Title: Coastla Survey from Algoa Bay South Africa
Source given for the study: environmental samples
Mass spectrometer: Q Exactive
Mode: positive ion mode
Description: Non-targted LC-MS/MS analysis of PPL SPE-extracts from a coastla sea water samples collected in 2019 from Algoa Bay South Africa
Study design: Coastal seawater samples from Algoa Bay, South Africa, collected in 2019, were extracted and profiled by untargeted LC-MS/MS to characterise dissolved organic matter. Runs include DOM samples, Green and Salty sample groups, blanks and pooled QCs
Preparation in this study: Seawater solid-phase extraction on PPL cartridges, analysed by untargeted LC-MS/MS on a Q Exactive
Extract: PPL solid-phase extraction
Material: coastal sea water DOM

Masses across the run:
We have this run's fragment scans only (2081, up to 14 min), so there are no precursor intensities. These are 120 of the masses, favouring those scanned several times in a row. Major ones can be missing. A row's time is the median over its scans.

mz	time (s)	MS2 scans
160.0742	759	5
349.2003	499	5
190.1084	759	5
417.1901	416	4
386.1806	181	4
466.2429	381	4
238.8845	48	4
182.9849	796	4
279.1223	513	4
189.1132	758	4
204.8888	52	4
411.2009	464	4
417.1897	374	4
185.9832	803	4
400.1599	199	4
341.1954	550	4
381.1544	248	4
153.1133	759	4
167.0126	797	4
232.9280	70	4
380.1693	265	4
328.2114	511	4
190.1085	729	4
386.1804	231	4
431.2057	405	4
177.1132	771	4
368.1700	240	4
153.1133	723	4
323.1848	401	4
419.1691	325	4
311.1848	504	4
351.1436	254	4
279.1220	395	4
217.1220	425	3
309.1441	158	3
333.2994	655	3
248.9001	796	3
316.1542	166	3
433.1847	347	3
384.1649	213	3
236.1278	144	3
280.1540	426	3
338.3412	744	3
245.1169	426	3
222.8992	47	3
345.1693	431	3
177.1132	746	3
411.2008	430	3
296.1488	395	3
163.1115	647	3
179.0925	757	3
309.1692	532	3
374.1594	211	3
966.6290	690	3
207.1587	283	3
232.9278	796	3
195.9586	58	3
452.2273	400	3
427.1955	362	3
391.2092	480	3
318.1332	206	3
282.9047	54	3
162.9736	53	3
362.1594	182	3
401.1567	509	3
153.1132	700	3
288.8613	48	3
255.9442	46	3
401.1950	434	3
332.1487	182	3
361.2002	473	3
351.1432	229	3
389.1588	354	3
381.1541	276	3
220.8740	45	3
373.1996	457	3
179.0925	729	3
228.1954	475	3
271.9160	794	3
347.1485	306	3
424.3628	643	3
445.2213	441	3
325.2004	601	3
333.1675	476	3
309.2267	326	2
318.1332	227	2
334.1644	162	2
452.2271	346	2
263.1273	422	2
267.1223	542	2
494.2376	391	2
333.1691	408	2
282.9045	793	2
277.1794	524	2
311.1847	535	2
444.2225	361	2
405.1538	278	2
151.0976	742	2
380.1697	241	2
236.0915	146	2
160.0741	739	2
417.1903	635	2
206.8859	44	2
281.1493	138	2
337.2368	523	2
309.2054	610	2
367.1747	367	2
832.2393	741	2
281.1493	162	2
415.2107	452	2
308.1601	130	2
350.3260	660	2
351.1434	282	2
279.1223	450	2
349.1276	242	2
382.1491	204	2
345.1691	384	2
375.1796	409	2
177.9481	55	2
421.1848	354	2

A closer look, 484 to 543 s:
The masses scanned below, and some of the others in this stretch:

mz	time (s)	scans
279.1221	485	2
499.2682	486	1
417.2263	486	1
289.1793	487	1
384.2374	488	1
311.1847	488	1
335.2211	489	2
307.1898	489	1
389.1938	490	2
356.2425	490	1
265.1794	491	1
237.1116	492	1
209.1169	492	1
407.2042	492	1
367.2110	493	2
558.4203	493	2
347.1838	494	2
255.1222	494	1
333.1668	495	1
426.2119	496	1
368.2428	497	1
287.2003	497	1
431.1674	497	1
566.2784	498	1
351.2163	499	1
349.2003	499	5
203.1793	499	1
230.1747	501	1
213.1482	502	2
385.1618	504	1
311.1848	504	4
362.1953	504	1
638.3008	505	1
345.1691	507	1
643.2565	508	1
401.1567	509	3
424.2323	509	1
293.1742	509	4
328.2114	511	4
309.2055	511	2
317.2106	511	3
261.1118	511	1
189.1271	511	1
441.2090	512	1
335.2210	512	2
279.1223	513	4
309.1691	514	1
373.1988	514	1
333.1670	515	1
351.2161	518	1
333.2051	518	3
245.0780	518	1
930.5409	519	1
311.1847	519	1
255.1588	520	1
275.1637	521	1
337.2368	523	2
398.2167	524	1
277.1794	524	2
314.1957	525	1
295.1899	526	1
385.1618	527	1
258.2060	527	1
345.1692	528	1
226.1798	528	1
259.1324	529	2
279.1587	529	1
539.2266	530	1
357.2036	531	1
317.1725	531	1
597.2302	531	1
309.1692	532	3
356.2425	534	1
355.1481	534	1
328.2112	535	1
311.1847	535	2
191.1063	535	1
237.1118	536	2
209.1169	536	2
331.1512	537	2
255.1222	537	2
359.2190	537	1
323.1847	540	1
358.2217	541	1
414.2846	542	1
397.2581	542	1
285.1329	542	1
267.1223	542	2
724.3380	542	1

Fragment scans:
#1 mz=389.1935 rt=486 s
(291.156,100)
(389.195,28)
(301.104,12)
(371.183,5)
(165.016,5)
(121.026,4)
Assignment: Composition C20H30NaO6+; not identified further. This ion alone may not settle the call.

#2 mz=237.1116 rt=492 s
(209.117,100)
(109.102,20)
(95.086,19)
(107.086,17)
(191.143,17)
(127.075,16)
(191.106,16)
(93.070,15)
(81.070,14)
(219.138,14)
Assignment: Composition C13H17O4+; not identified further. Confidence 0.99.
Annotated peaks:
- 209.117 C12H17O3+ (loss of CO)
- 191.106 C12H15O2+ (loss of CH2O2)
- 127.075 C7H11O2+
- 109.102 C8H13+
- 107.086 C8H11+
- 95.086 C7H11+
- 93.070 C7H9+
- 81.070 C6H9+

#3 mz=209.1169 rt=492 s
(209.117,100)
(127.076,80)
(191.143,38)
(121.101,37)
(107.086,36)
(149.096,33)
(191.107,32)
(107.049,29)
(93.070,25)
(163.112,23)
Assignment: Composition C12H17O3+; not identified further. Confidence 0.99.
Annotated peaks:
- 209.117 C12H17O3+ precursor
- 191.107 C12H15O2+ (loss of H2O)
- 163.112 C11H15O+ (loss of CH2O2)
- 149.096 C10H13O+ (loss of C2H4O2)
- 127.076 C7H11O2+ (loss of C5H6O)
- 121.101 C9H13+ (loss of C3H4O3)
- 107.086 C8H11+
- 107.049 C7H7O+
- 93.070 C7H9+

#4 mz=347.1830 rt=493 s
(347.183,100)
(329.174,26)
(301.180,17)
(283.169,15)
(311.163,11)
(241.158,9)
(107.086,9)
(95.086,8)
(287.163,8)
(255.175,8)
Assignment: Mass differences fit H2O to 329.174, 2 H2O to 311.163, CH2O2 to 301.180, CH2O2 + H2O to 283.169. Small ions: 107.086 C8H11+, 95.086 C7H11+.

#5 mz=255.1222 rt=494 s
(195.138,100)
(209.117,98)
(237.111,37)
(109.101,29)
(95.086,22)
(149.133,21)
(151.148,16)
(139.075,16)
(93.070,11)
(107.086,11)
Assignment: Composition C13H19O5+; not identified further. Confidence 0.96.
Annotated peaks:
- 209.117 C12H17O3+ (loss of CH2O2)
- 149.133 C11H17+
- 139.075 C8H11O2+
- 109.101 C8H13+
- 107.086 C8H11+
- 95.086 C7H11+
- 93.070 C7H9+

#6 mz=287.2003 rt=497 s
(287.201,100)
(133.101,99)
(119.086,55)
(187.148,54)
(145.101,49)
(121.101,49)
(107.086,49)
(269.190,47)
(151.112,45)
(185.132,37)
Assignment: Composition C19H27O2+; not identified further. Confidence 1.00.
Annotated peaks:
- 287.201 C19H27O2+ precursor
- 269.190 C19H25O+ (loss of H2O)
- 187.148 C14H19+
- 185.132 C14H17+
- 151.112 C10H15O+
- 145.101 C11H13+
- 133.101 C10H13+
- 121.101 C9H13+
- 119.086 C9H11+
- 107.086 C8H11+

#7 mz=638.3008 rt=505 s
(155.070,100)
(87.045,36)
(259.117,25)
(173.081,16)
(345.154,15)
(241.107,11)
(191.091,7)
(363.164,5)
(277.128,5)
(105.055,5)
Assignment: Likely CC(O)CC(=O)OC(C)CC(=O)OC(C)CC(=O)OC(C)CC(=O)OC(C)CC(=O)OC(C)CC(=O)OC(C)CC(=O)O (C28H44O15, [M+NH4]+). Confidence 0.75. Likely class: Carboxylic acids and derivatives.
Candidates for C28H44O15 [M+NH4]+, with the chance of each:
- CC(O)CC(=O)OC(C)CC(=O)OC(C)CC(=O)OC(C)CC(=O)OC(C)CC(=O)OC(C)CC(=O)OC(C)CC(=O)O 0.75
- not listed 0.25
Annotated peaks:
- 345.154 C16H25O8+
- 277.128 C12H21O7+
- 259.117 C12H19O6+
- 241.107 C12H17O5+
- 173.081 C8H13O4+
- 155.070 C8H11O3+
- 105.055 C4H9O3+
- 87.045 C4H7O2+

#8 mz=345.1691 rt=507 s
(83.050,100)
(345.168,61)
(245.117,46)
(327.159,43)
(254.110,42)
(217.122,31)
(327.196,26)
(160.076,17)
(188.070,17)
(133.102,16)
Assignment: Mass differences fit H2O to 327.159. Small ions: 133.102 C10H13+, 83.050 C5H7O+.

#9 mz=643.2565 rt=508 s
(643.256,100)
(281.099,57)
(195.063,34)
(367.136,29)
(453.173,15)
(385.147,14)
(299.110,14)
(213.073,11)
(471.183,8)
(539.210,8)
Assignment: Appears at about the same time as scan 7, and together they fit one molecule, C28H44O15, as [M+NH4]+ there and [M+Na]+ here. That would make the ion C28H44NaO15+.

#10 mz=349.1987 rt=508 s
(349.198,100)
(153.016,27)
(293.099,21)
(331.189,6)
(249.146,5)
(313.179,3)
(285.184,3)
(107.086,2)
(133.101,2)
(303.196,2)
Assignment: Ion formula probably C18H30NaO5+. This spectrum alone may not be enough to confirm it. Confidence 0.60.
Annotated peaks:
- 349.198 C18H30NaO5+ precursor
- 331.189 C18H28NaO4+ (loss of H2O)
- 285.184 C17H26NaO2+ (loss of CH2O2 + H2O)
- 249.146 C13H22NaO3+
- 153.016 C5H6NaO4+
- 133.101 C10H13+
- 107.086 C8H11+

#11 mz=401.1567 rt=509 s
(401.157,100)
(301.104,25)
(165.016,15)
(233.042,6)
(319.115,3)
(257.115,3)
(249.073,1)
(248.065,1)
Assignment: Ion C20H26NaO7+, likely [M+Na]+ of C20H26O7; structure open. Confidence 0.99.
Candidates for C20H26O7 [M+Na]+, with the chance of each:
- CC=C(C)C(=O)OC(C1=C(C)C(=O)OC1O)C1(C)C(C)CCC2OC21C=O 0.20
- CC(C)=CC(=O)OC(C1=C(C)C(=O)OC1O)C1(C)C(C)CCC2OC21C=O 0.16
- CC(C)=CC(=O)OC(C1=C(C)C(=O)OC1O)C1(C)C(C(=O)O)=CCCC1C 0.08
- CC=C(C)C(=O)OC(C1=C(C)C(=O)OC1O)C1(C)C(=CO)C(=O)CCC1C 0.07
- CC(C)=CC(=O)OC(C1=C(C)C(=O)OC1O)C1(C)C(=CO)C(=O)CCC1C 0.06
- not listed 0.43
Annotated peaks:
- 401.157 C20H26NaO7+ precursor
- 301.104 C15H18NaO5+
- 257.115 C14H18NaO3+
- 233.042 C10H10NaO5+
- 165.016 C6H6NaO4+

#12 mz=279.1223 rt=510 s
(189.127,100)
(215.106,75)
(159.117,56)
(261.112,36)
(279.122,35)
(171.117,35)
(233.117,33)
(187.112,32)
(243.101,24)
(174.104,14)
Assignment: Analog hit: a known compound | CC1C(=O)OC2C1CCC1(C)C(=O)C(=O)C(O)C(C)C21 | [M+H]+ | delta -2.0157 | -H2. 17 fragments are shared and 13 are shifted. That gives C15H18O5 ([M+H]+). Suggests two fewer hydrogens (one more ring or double bond). The link is tentative.
Annotated peaks:
- 279.122 C15H19O5+ precursor
- 261.112 C15H17O4+ (loss of H2O)
- 243.101 C15H15O3+ (loss of 2 H2O)
- 233.117 C14H17O3+ (loss of CH2O2)
- 215.106 C14H15O2+ (loss of CH2O2 + H2O)
- 189.127 C13H17O+ (loss of C2H2O4)
- 187.112 C13H15O+ (loss of C2H4O4)
- 174.104 C12H14O+•
- 171.117 C13H15+
- 159.117 C12H15+

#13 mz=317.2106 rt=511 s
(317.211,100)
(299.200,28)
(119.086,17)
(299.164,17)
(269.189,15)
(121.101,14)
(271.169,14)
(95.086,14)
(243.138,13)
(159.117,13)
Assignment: Composition C20H29O3+; not identified further. Confidence 1.00.
Annotated peaks:
- 317.211 C20H29O3+ precursor
- 299.200 C20H27O2+ (loss of H2O)
- 271.169 C18H23O2+ (loss of C2H6O)
- 243.138 C16H19O2+ (loss of C4H10O)
- 159.117 C12H15+
- 121.101 C9H13+
- 119.086 C9H11+
- 95.086 C7H11+

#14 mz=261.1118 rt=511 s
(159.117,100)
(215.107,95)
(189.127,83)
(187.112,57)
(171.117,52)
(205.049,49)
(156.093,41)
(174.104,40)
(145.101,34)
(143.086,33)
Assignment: Comes out with scan 12, and the two masses fit one molecule, C15H18O5, as [M+H]+ there and [M+H-H2O]+ here. That would make the ion C15H17O4+.
Annotated peaks:
- 215.107 C14H15O2+ (loss of CH2O2)
- 205.049 C11H9O4+ (loss of C4H8)
- 189.127 C13H17O+ (loss of C2O3)
- 187.112 C13H15O+ (loss of C2H2O3)
- 174.104 C12H14O+•
- 171.117 C13H15+ (loss of C2H2O4)
- 159.117 C12H15+
- 156.093 C12H12+•
- 145.101 C11H13+
- 143.086 C11H11+

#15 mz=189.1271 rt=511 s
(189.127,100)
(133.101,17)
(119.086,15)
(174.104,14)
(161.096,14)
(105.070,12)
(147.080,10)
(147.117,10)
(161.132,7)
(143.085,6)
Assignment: Composition C13H17O+; not identified further. Confidence 1.00.
Annotated peaks:
- 189.127 C13H17O+ precursor
- 174.104 C12H14O+•
- 161.132 C12H17+ (loss of CO)
- 161.096 C11H13O+ (loss of C2H4)
- 147.117 C11H15+ (loss of C2H2O)
- 147.080 C10H11O+ (loss of C3H6)
- 143.085 C11H11+ (loss of C2H6O)
- 133.101 C10H13+ (loss of C3H4O)
- 119.086 C9H11+ (loss of C4H6O)
- 105.070 C8H9+ (loss of C5H8O)

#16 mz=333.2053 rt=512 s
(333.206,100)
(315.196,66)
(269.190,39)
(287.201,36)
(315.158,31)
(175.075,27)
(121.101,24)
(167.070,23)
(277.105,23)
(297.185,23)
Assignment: Ion C20H29O4+, likely [M+H]+ of C20H28O4; structure open. Confidence 0.85.
Candidates for C20H28O4 [M+H]+, with the chance of each:
- Marrubiin, CC1CC2OC(=O)C3(C)CCCC(C)(C23)C1(O)CCc1ccoc1 0.16
- CC(C)(O)c1ccc2c(c1)C(O)CC1C(C)(C(=O)O)CCCC21C 0.06
- not listed 0.78
Annotated peaks:
- 333.206 C20H29O4+ precursor
- 315.196 C20H27O3+ (loss of H2O)
- 297.185 C20H25O2+ (loss of 2 H2O)
- 287.201 C19H27O2+ (loss of CH2O2)
- 269.190 C19H25O+ (loss of CH2O2 + H2O)
- 175.075 C11H11O2+
- 167.070 C9H11O3+
- 121.101 C9H13+

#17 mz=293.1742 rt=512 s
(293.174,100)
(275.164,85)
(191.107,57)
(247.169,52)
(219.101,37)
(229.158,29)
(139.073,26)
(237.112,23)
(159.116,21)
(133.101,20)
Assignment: Composition C17H25O4+; not identified further. Confidence 1.00.
Annotated peaks:
- 293.174 C17H25O4+ precursor
- 275.164 C17H23O3+ (loss of H2O)
- 247.169 C16H23O2+ (loss of CH2O2)
- 219.101 C13H15O3+ (loss of C4H10O)
- 191.107 C12H15O2+
- 159.116 C12H15+
- 133.101 C10H13+

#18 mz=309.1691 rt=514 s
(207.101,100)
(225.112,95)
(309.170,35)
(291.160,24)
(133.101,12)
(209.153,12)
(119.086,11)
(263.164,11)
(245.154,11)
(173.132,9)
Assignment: Composition C17H25O5+; not identified further. Confidence 0.99.
Annotated peaks:
- 309.170 C17H25O5+ precursor
- 291.160 C17H23O4+ (loss of H2O)
- 263.164 C16H23O3+ (loss of CH2O2)
- 245.154 C16H21O2+ (loss of CH2O2 + H2O)
- 225.112 C12H17O4+ (loss of C5H8O)
- 209.153 C13H21O2+
- 207.101 C12H15O3+
- 173.132 C13H17+
- 133.101 C10H13+
- 119.086 C9H11+

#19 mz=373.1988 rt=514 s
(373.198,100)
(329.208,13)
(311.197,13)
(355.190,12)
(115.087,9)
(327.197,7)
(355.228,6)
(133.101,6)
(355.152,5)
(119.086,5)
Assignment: Ion formula probably C20H30NaO5+. This scan alone may not settle the call. Confidence 0.80.
Candidates for C20H30O5 [M+Na]+, with the chance of each:
- Andrographolide, C=C1CCC2C(C)(CO)C(O)CCC2(C)C1CC=C1C(=O)OCC1O 0.18
- not listed 0.82
Annotated peaks:
- 373.198 C20H30NaO5+ precursor
- 355.190 C20H28NaO4+ (loss of H2O)
- 133.101 C10H13+
- 119.086 C9H11+

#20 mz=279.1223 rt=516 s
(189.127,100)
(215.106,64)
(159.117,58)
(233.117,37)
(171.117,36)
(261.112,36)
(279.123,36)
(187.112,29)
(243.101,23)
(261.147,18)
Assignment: Ion C15H19O5+, likely [M+H]+ of C15H18O5; structure open. Confidence 0.95.
Annotated peaks:
- 279.123 C15H19O5+ precursor
- 243.101 C15H15O3+ (loss of 2 H2O)
- 233.117 C14H17O3+ (loss of CH2O2)
- 215.106 C14H15O2+ (loss of CH2O2 + H2O)
- 189.127 C13H17O+ (loss of C2H2O4)
- 187.112 C13H15O+ (loss of C2H4O4)
- 171.117 C13H15+
- 159.117 C12H15+

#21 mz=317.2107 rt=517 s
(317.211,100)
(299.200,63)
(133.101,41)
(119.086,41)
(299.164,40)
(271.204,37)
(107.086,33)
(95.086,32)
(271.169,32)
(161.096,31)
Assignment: Composition C20H29O3+; not identified further. Confidence 1.00.
Annotated peaks:
- 317.211 C20H29O3+ precursor
- 299.200 C20H27O2+ (loss of H2O)
- 271.169 C18H23O2+ (loss of C2H6O)
- 161.096 C11H13O+
- 133.101 C10H13+
- 119.086 C9H11+
- 107.086 C8H11+
- 95.086 C7H11+

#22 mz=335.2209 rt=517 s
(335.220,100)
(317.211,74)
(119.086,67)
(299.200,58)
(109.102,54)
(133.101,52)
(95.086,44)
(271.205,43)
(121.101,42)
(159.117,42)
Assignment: Composition C20H31O4+; not identified further. Confidence 1.00.
Annotated peaks:
- 335.220 C20H31O4+ precursor
- 317.211 C20H29O3+ (loss of H2O)
- 159.117 C12H15+
- 133.101 C10H13+
- 121.101 C9H13+
- 119.086 C9H11+
- 109.102 C8H13+
- 95.086 C7H11+

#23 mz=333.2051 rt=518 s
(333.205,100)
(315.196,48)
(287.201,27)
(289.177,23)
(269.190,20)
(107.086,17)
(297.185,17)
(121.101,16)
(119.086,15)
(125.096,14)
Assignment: Composition C20H29O4+; not identified further. Confidence 1.00.
Annotated peaks:
- 333.205 C20H29O4+ precursor
- 315.196 C20H27O3+ (loss of H2O)
- 297.185 C20H25O2+ (loss of 2 H2O)
- 287.201 C19H27O2+ (loss of CH2O2)
- 269.190 C19H25O+ (loss of CH2O2 + H2O)
- 125.096 C8H13O+
- 121.101 C9H13+
- 119.086 C9H11+
- 107.086 C8H11+

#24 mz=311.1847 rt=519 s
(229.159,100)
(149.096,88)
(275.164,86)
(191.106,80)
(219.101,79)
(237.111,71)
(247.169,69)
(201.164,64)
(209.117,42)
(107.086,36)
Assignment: Composition C17H27O5+; not identified further. Confidence 1.00.
Annotated peaks:
- 275.164 C17H23O3+ (loss of 2 H2O)
- 247.169 C16H23O2+ (loss of CH2O2 + H2O)
- 229.159 C16H21O+
- 209.117 C12H17O3+
- 201.164 C15H21+
- 191.106 C12H15O2+
- 149.096 C10H13O+
- 107.086 C8H11+

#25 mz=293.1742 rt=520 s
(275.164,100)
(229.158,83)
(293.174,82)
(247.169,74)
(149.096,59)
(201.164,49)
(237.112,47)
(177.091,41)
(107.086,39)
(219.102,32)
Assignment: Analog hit: parthenolide | C=C1C(=O)OC2C1CCC(C)=CCCC1(C)OC21 | [M+H]+ | delta +44.0262 | +C2H4O. (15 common, 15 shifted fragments) Likely C17H24O4, observed as [M+H]+. The formula is firmer than the structure.
Annotated peaks:
- 293.174 C17H25O4+ precursor
- 275.164 C17H23O3+ (loss of H2O)
- 247.169 C16H23O2+ (loss of CH2O2)
- 229.158 C16H21O+ (loss of CH2O2 + H2O)
- 219.102 C13H15O3+ (loss of C4H10O)
- 177.091 C11H13O2+
- 149.096 C10H13O+
- 107.086 C8H11+

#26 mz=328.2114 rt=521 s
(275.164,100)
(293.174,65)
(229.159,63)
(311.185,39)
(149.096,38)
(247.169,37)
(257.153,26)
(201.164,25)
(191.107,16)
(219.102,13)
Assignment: Level 3: related to the [M+NH4]+ ion of Isolactarorufin, CC1(C)CC2C(C1)C(C)(O)C13CC1(COC3=O)C2O, with +C2H4O (+44.0262 Da). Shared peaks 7, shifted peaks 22. That gives C17H26O5 ([M+NH4]+). The link is tentative.
Annotated peaks:
- 311.185 C17H27O5+ (loss of NH3)
- 293.174 C17H25O4+ (loss of H2O + NH3)
- 275.164 C17H23O3+ (loss of 2 H2O + NH3)
- 257.153 C17H21O2+
- 247.169 C16H23O2+
- 229.159 C16H21O+
- 149.096 C10H13O+

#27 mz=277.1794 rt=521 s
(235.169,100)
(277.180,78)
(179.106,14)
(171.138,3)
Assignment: Composition C17H25O3+; not identified further. Confidence 0.99.
Annotated peaks:
- 277.180 C17H25O3+ precursor
- 235.169 C15H23O2+ (loss of C2H2O)
- 179.106 C11H15O2+ (loss of C6H10O)

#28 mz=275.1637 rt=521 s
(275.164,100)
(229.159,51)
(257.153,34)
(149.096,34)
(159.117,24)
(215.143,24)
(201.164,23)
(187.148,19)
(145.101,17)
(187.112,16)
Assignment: Composition C17H23O3+; not identified further. Confidence 1.00.
Annotated peaks:
- 275.164 C17H23O3+ precursor
- 229.159 C16H21O+ (loss of CH2O2)
- 215.143 C15H19O+ (loss of C2H4O2)
- 201.164 C15H21+ (loss of C2H2O3)
- 187.148 C14H19+ (loss of C3H4O3)
- 187.112 C13H15O+ (loss of C4H8O2)
- 159.117 C12H15+
- 149.096 C10H13O+
- 145.101 C11H13+

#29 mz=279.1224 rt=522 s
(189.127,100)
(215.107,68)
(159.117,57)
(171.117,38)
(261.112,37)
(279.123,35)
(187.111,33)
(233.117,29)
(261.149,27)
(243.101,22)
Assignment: Composition C15H19O5+; not identified further. Confidence 1.00.
Annotated peaks:
- 279.123 C15H19O5+ precursor
- 261.112 C15H17O4+ (loss of H2O)
- 233.117 C14H17O3+ (loss of CH2O2)
- 215.107 C14H15O2+ (loss of CH2O2 + H2O)
- 189.127 C13H17O+ (loss of C2H2O4)
- 187.111 C13H15O+ (loss of C2H4O4)
- 171.117 C13H15+
- 159.117 C12H15+

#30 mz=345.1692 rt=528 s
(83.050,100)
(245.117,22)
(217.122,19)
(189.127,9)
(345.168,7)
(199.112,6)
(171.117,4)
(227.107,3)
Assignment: Composition C20H25O5+; not identified further. Confidence 1.00. Likely class: Prenol lipids.
Annotated peaks:
- 345.168 C20H25O5+ precursor
- 245.117 C15H17O3+
- 217.122 C14H17O2+
- 199.112 C14H15O+
- 189.127 C13H17O+
- 83.050 C5H7O+

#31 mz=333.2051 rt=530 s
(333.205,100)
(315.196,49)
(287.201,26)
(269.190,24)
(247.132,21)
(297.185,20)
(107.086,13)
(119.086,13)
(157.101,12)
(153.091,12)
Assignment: Composition C20H29O4+; not identified further. Confidence 0.99.
Annotated peaks:
- 333.205 C20H29O4+ precursor
- 315.196 C20H27O3+ (loss of H2O)
- 297.185 C20H25O2+ (loss of 2 H2O)
- 287.201 C19H27O2+ (loss of CH2O2)
- 269.190 C19H25O+ (loss of CH2O2 + H2O)
- 157.101 C12H13+
- 153.091 C9H13O2+
- 119.086 C9H11+
- 107.086 C8H11+

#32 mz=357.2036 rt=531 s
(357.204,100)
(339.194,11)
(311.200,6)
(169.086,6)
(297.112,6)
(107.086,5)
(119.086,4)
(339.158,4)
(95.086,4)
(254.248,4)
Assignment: Ion formula probably C20H30NaO4+. Confidence 0.87.
Annotated peaks:
- 357.204 C20H30NaO4+ precursor
- 339.194 C20H28NaO3+ (loss of H2O)
- 169.086 C9H13O3+
- 119.086 C9H11+
- 107.086 C8H11+
- 95.086 C7H11+

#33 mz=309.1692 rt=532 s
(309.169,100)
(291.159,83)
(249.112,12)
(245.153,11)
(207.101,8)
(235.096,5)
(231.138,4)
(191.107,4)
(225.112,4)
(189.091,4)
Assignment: Ion C17H25O5+, likely [M+H]+ of C17H24O5; structure open. Confidence 0.99.
Annotated peaks:
- 309.169 C17H25O5+ precursor
- 291.159 C17H23O4+ (loss of H2O)
- 249.112 C14H17O4+ (loss of C3H8O)
- 245.153 C16H21O2+ (loss of CH2O2 + H2O)
- 235.096 C13H15O4+ (loss of C4H10O)
- 231.138 C15H19O2+ (loss of C2H6O3)
- 225.112 C12H17O4+ (loss of C5H8O)
- 207.101 C12H15O3+
- 191.107 C12H15O2+
- 189.091 C12H13O2+

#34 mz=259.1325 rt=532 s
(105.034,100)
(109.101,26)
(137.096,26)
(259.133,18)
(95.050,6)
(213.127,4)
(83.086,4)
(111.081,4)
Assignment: Composition C16H19O3+; not identified further. Confidence 1.00.
Annotated peaks:
- 259.133 C16H19O3+ precursor
- 137.096 C9H13O+
- 109.101 C8H13+
- 105.034 C7H5O+
- 95.050 C6H7O+

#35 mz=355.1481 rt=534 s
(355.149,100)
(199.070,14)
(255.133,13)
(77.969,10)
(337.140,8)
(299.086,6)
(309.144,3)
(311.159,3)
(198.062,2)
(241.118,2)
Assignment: Mass differences fit H2O to 337.140, CO2 to 311.159, CH2O2 to 309.144, C4H8 to 299.086.

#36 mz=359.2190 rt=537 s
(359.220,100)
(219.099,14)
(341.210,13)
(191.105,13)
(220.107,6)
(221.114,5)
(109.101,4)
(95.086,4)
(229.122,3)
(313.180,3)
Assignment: Ion formula probably C20H32NaO4+. Confidence 0.87.
Annotated peaks:
- 359.220 C20H32NaO4+ precursor
- 341.210 C20H30NaO3+ (loss of H2O)
- 219.099 C11H16NaO3+
- 191.105 C10H16NaO2+
- 109.101 C8H13+
- 95.086 C7H11+

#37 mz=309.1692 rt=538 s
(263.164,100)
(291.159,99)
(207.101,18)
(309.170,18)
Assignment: Level 3: related to the [M+H]+ ion of a known compound, CC(C(=O)O)=C1CCC2(C)CCC(O)C(C)C2C1=O, with +C2H2O (+42.0106 Da). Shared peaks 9, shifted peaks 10. Ion C17H25O5+, neutral C17H24O5. Treat the relationship as a lead only.
Annotated peaks:
- 309.170 C17H25O5+ precursor
- 291.159 C17H23O4+ (loss of H2O)
- 263.164 C16H23O3+ (loss of CH2O2)

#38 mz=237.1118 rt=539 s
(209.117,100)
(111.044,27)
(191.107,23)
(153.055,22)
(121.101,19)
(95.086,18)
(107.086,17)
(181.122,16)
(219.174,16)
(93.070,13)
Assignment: Composition C13H17O4+; not identified further. Confidence 0.99.
Candidates for C13H16O4 [M+H]+, with the chance of each:
- CC1(C)CC(=O)C2=C(C1)OC1OC(=O)CC21C 0.06
- CC1(C)CC(=O)C2=C(C1)OC1(CCC(=O)O1)C2 0.06
- not listed 0.88
Annotated peaks:
- 209.117 C12H17O3+ (loss of CO)
- 191.107 C12H15O2+ (loss of CH2O2)
- 181.122 C11H17O2+ (loss of C2O2)
- 153.055 C8H9O3+ (loss of C5H8O)
- 121.101 C9H13+
- 111.044 C6H7O2+
- 107.086 C8H11+
- 95.086 C7H11+
- 93.070 C7H9+

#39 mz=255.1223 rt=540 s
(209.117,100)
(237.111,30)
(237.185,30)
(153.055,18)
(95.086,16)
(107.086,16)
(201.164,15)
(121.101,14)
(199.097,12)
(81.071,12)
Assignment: Ion C13H19O5+, likely [M+H]+ of C13H18O5; structure open. Confidence 0.95.
Annotated peaks:
- 209.117 C12H17O3+ (loss of CH2O2)
- 199.097 C10H15O4+ (loss of C3H4O)
- 153.055 C8H9O3+
- 121.101 C9H13+
- 107.086 C8H11+
- 95.086 C7H11+
- 81.071 C6H9+

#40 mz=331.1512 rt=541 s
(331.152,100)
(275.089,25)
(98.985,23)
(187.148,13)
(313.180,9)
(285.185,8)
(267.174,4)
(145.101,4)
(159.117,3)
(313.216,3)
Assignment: Ion formula probably C17H24NaO5+. Confidence 0.65.
Annotated peaks:
- 331.152 C17H24NaO5+ precursor
- 275.089 C13H16NaO5+ (loss of C4H8)
- 187.148 C14H19+
- 159.117 C12H15+
- 145.101 C11H13+

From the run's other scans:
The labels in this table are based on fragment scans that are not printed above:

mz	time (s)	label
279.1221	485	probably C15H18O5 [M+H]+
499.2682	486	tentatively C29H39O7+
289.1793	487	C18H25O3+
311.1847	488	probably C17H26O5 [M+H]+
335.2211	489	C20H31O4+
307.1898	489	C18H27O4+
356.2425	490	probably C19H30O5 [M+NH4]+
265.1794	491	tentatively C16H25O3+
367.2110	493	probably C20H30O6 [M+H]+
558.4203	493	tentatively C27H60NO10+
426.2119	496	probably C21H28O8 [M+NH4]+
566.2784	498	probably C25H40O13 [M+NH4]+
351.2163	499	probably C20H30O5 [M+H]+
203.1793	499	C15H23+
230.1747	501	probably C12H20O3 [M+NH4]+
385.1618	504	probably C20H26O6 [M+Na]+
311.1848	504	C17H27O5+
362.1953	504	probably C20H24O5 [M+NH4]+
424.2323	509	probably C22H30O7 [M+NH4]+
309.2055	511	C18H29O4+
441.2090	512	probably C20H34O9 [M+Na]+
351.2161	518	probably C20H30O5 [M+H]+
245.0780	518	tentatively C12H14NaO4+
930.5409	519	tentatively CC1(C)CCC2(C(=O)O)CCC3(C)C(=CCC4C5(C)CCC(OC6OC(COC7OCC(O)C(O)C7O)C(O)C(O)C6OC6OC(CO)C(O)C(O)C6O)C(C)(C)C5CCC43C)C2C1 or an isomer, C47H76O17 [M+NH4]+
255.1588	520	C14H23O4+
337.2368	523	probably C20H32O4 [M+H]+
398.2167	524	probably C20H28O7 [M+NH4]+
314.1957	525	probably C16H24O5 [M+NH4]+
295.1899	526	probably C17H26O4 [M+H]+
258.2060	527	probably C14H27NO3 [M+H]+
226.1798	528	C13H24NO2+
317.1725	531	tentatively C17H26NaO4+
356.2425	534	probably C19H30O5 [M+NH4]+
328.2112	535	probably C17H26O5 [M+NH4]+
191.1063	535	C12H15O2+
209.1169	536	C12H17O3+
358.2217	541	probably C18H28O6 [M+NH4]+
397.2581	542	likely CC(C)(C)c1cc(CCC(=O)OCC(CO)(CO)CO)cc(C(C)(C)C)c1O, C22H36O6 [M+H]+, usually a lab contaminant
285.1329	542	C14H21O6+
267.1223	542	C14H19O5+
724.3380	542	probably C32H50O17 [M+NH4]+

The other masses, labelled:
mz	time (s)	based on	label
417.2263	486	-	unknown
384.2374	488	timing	probably [M+NH4]+ of the molecule that gives 367.2110 (C20H30O6)
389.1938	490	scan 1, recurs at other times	probably C20H30NaO6+ (perhaps background, or a peak's tail)
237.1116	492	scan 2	C13H17O4+
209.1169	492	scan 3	C12H17O3+
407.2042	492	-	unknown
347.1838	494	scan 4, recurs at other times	unknown (perhaps background, or a peak's tail)
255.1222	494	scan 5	C13H19O5+
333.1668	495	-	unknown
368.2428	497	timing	probably [M+NH4]+ of the molecule that gives 351.2163 (C20H30O5)
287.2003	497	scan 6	C19H27O2+
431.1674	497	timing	probably [M+Na]+ of the molecule that gives 426.2119 (C21H28O8)
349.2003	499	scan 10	tentatively C18H30NaO5+
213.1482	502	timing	probably [M+H]+ of the molecule that gives 230.1747 (C12H20O3)
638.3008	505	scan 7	likely CC(O)CC(=O)OC(C)CC(=O)OC(C)CC(=O)OC(C)CC(=O)OC(C)CC(=O)OC(C)CC(=O)OC(C)CC(=O)O, C28H44O15 [M+NH4]+, usually a lab contaminant
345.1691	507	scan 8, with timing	probably [M+H]+ of the molecule that gives 362.1953 (C20H24O5)
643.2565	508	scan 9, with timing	probably [M+Na]+ of the molecule that gives 638.3008 (C28H44O15), usually a lab contaminant
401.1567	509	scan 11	probably C20H26O7 [M+Na]+
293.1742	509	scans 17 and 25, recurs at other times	probably C17H24O4 [M+H]+ (perhaps background, or a peak's tail)
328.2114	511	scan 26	probably C17H26O5 [M+NH4]+
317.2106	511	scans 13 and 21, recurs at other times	C20H29O3+ (perhaps background, or a peak's tail)
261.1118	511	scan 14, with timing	probably [M+H-H2O]+ of the molecule that gives 279.1223 (C15H18O5)
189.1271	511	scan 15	C13H17O+
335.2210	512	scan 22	C20H31O4+
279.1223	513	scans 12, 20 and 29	probably C15H18O5 [M+H]+
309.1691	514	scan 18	C17H25O5+
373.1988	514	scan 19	tentatively C20H30NaO5+
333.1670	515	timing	probably [M+Na]+ of the molecule that gives 328.2114 (C17H26O5)
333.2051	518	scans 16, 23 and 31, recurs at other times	probably C20H28O4 [M+H]+ (perhaps background, or a peak's tail)
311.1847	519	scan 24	C17H27O5+
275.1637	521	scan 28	C17H23O3+
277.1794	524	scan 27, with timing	probably [M+H-H2O]+ of the molecule that gives 295.1899 (C17H26O4)
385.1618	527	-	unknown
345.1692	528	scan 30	C20H25O5+
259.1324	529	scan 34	C16H19O3+
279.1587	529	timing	probably [M+H-H2O]+ of the molecule that gives 314.1957 (C16H24O5)
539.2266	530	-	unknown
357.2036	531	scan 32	tentatively C20H30NaO4+
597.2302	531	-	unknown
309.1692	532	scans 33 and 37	probably C17H24O5 [M+H]+
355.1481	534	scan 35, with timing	probably [M+2Na-H]+ of the molecule that gives 328.2112 (C17H26O5)
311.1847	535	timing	probably [M+H]+ of the molecule that gives 328.2112 (C17H26O5)
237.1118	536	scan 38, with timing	probably [M+H-H2O]+ of the molecule that gives 255.1222 (C13H18O5)
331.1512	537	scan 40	tentatively C17H24NaO5+
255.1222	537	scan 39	probably C13H18O5 [M+H]+
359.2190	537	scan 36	tentatively C20H32NaO4+
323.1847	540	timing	probably [M+H-H2O]+ of the molecule that gives 358.2217 (C18H28O6)
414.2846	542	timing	probably [M+NH4]+ of the molecule that gives 397.2581 (C22H36O6), usually a lab contaminant

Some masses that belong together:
- At 493 s, 2 masses probably come from one molecule, C20H30O6: 367.2110 [M+H]+ and 384.2374 [M+NH4]+.
- At 496 s, 2 masses probably come from one molecule, C21H28O8: 426.2119 [M+NH4]+ and 431.1674 [M+Na]+.
- At 499 s, 2 masses probably come from one molecule, C20H30O5: 351.2163 [M+H]+ and 368.2428 [M+NH4]+.
- At 501 s, 2 masses probably come from one molecule, C12H20O3: 230.1747 [M+NH4]+ and 213.1482 [M+H]+.
- At 504 s, 2 masses probably come from one molecule, C20H24O5: 362.1953 [M+NH4]+ and 345.1691 [M+H]+.
- At 505 s, 2 masses probably come from one molecule, likely CC(O)CC(=O)OC(C)CC(=O)OC(C)CC(=O)OC(C)CC(=O)OC(C)CC(=O)OC(C)CC(=O)OC(C)CC(=O)O (C28H44O15), usually a lab contaminant: 638.3008 [M+NH4]+ and 643.2565 [M+Na]+.
- At 511 s, 2 masses probably come from one molecule, C17H26O5: 328.2114 [M+NH4]+ and 333.1670 [M+Na]+.
- At 513 s, 2 masses probably come from one molecule, C15H18O5: 279.1223 [M+H]+ and 261.1118 [M+H-H2O]+.
- At 525 s, 2 masses probably come from one molecule, C16H24O5: 314.1957 [M+NH4]+ and 279.1587 [M+H-H2O]+.
- At 526 s, 2 masses probably come from one molecule, C17H26O4: 295.1899 [M+H]+ and 277.1794 [M+H-H2O]+.
- At 535 s, 3 masses probably come from one molecule, C17H26O5: 328.2112 [M+NH4]+, 311.1847 [M+H]+ and 355.1481 [M+2Na-H]+.
- At 537 s, 2 masses probably come from one molecule, C13H18O5: 255.1222 [M+H]+ and 237.1118 [M+H-H2O]+.
- At 541 s, 2 masses probably come from one molecule, C18H28O6: 358.2217 [M+NH4]+ and 323.1847 [M+H-H2O]+.
- At 542 s, 2 masses probably come from one molecule, likely CC(C)(C)c1cc(CCC(=O)OCC(CO)(CO)CO)cc(C(C)(C)C)c1O (C22H36O6), usually a lab contaminant: 397.2581 [M+H]+ and 414.2846 [M+NH4]+.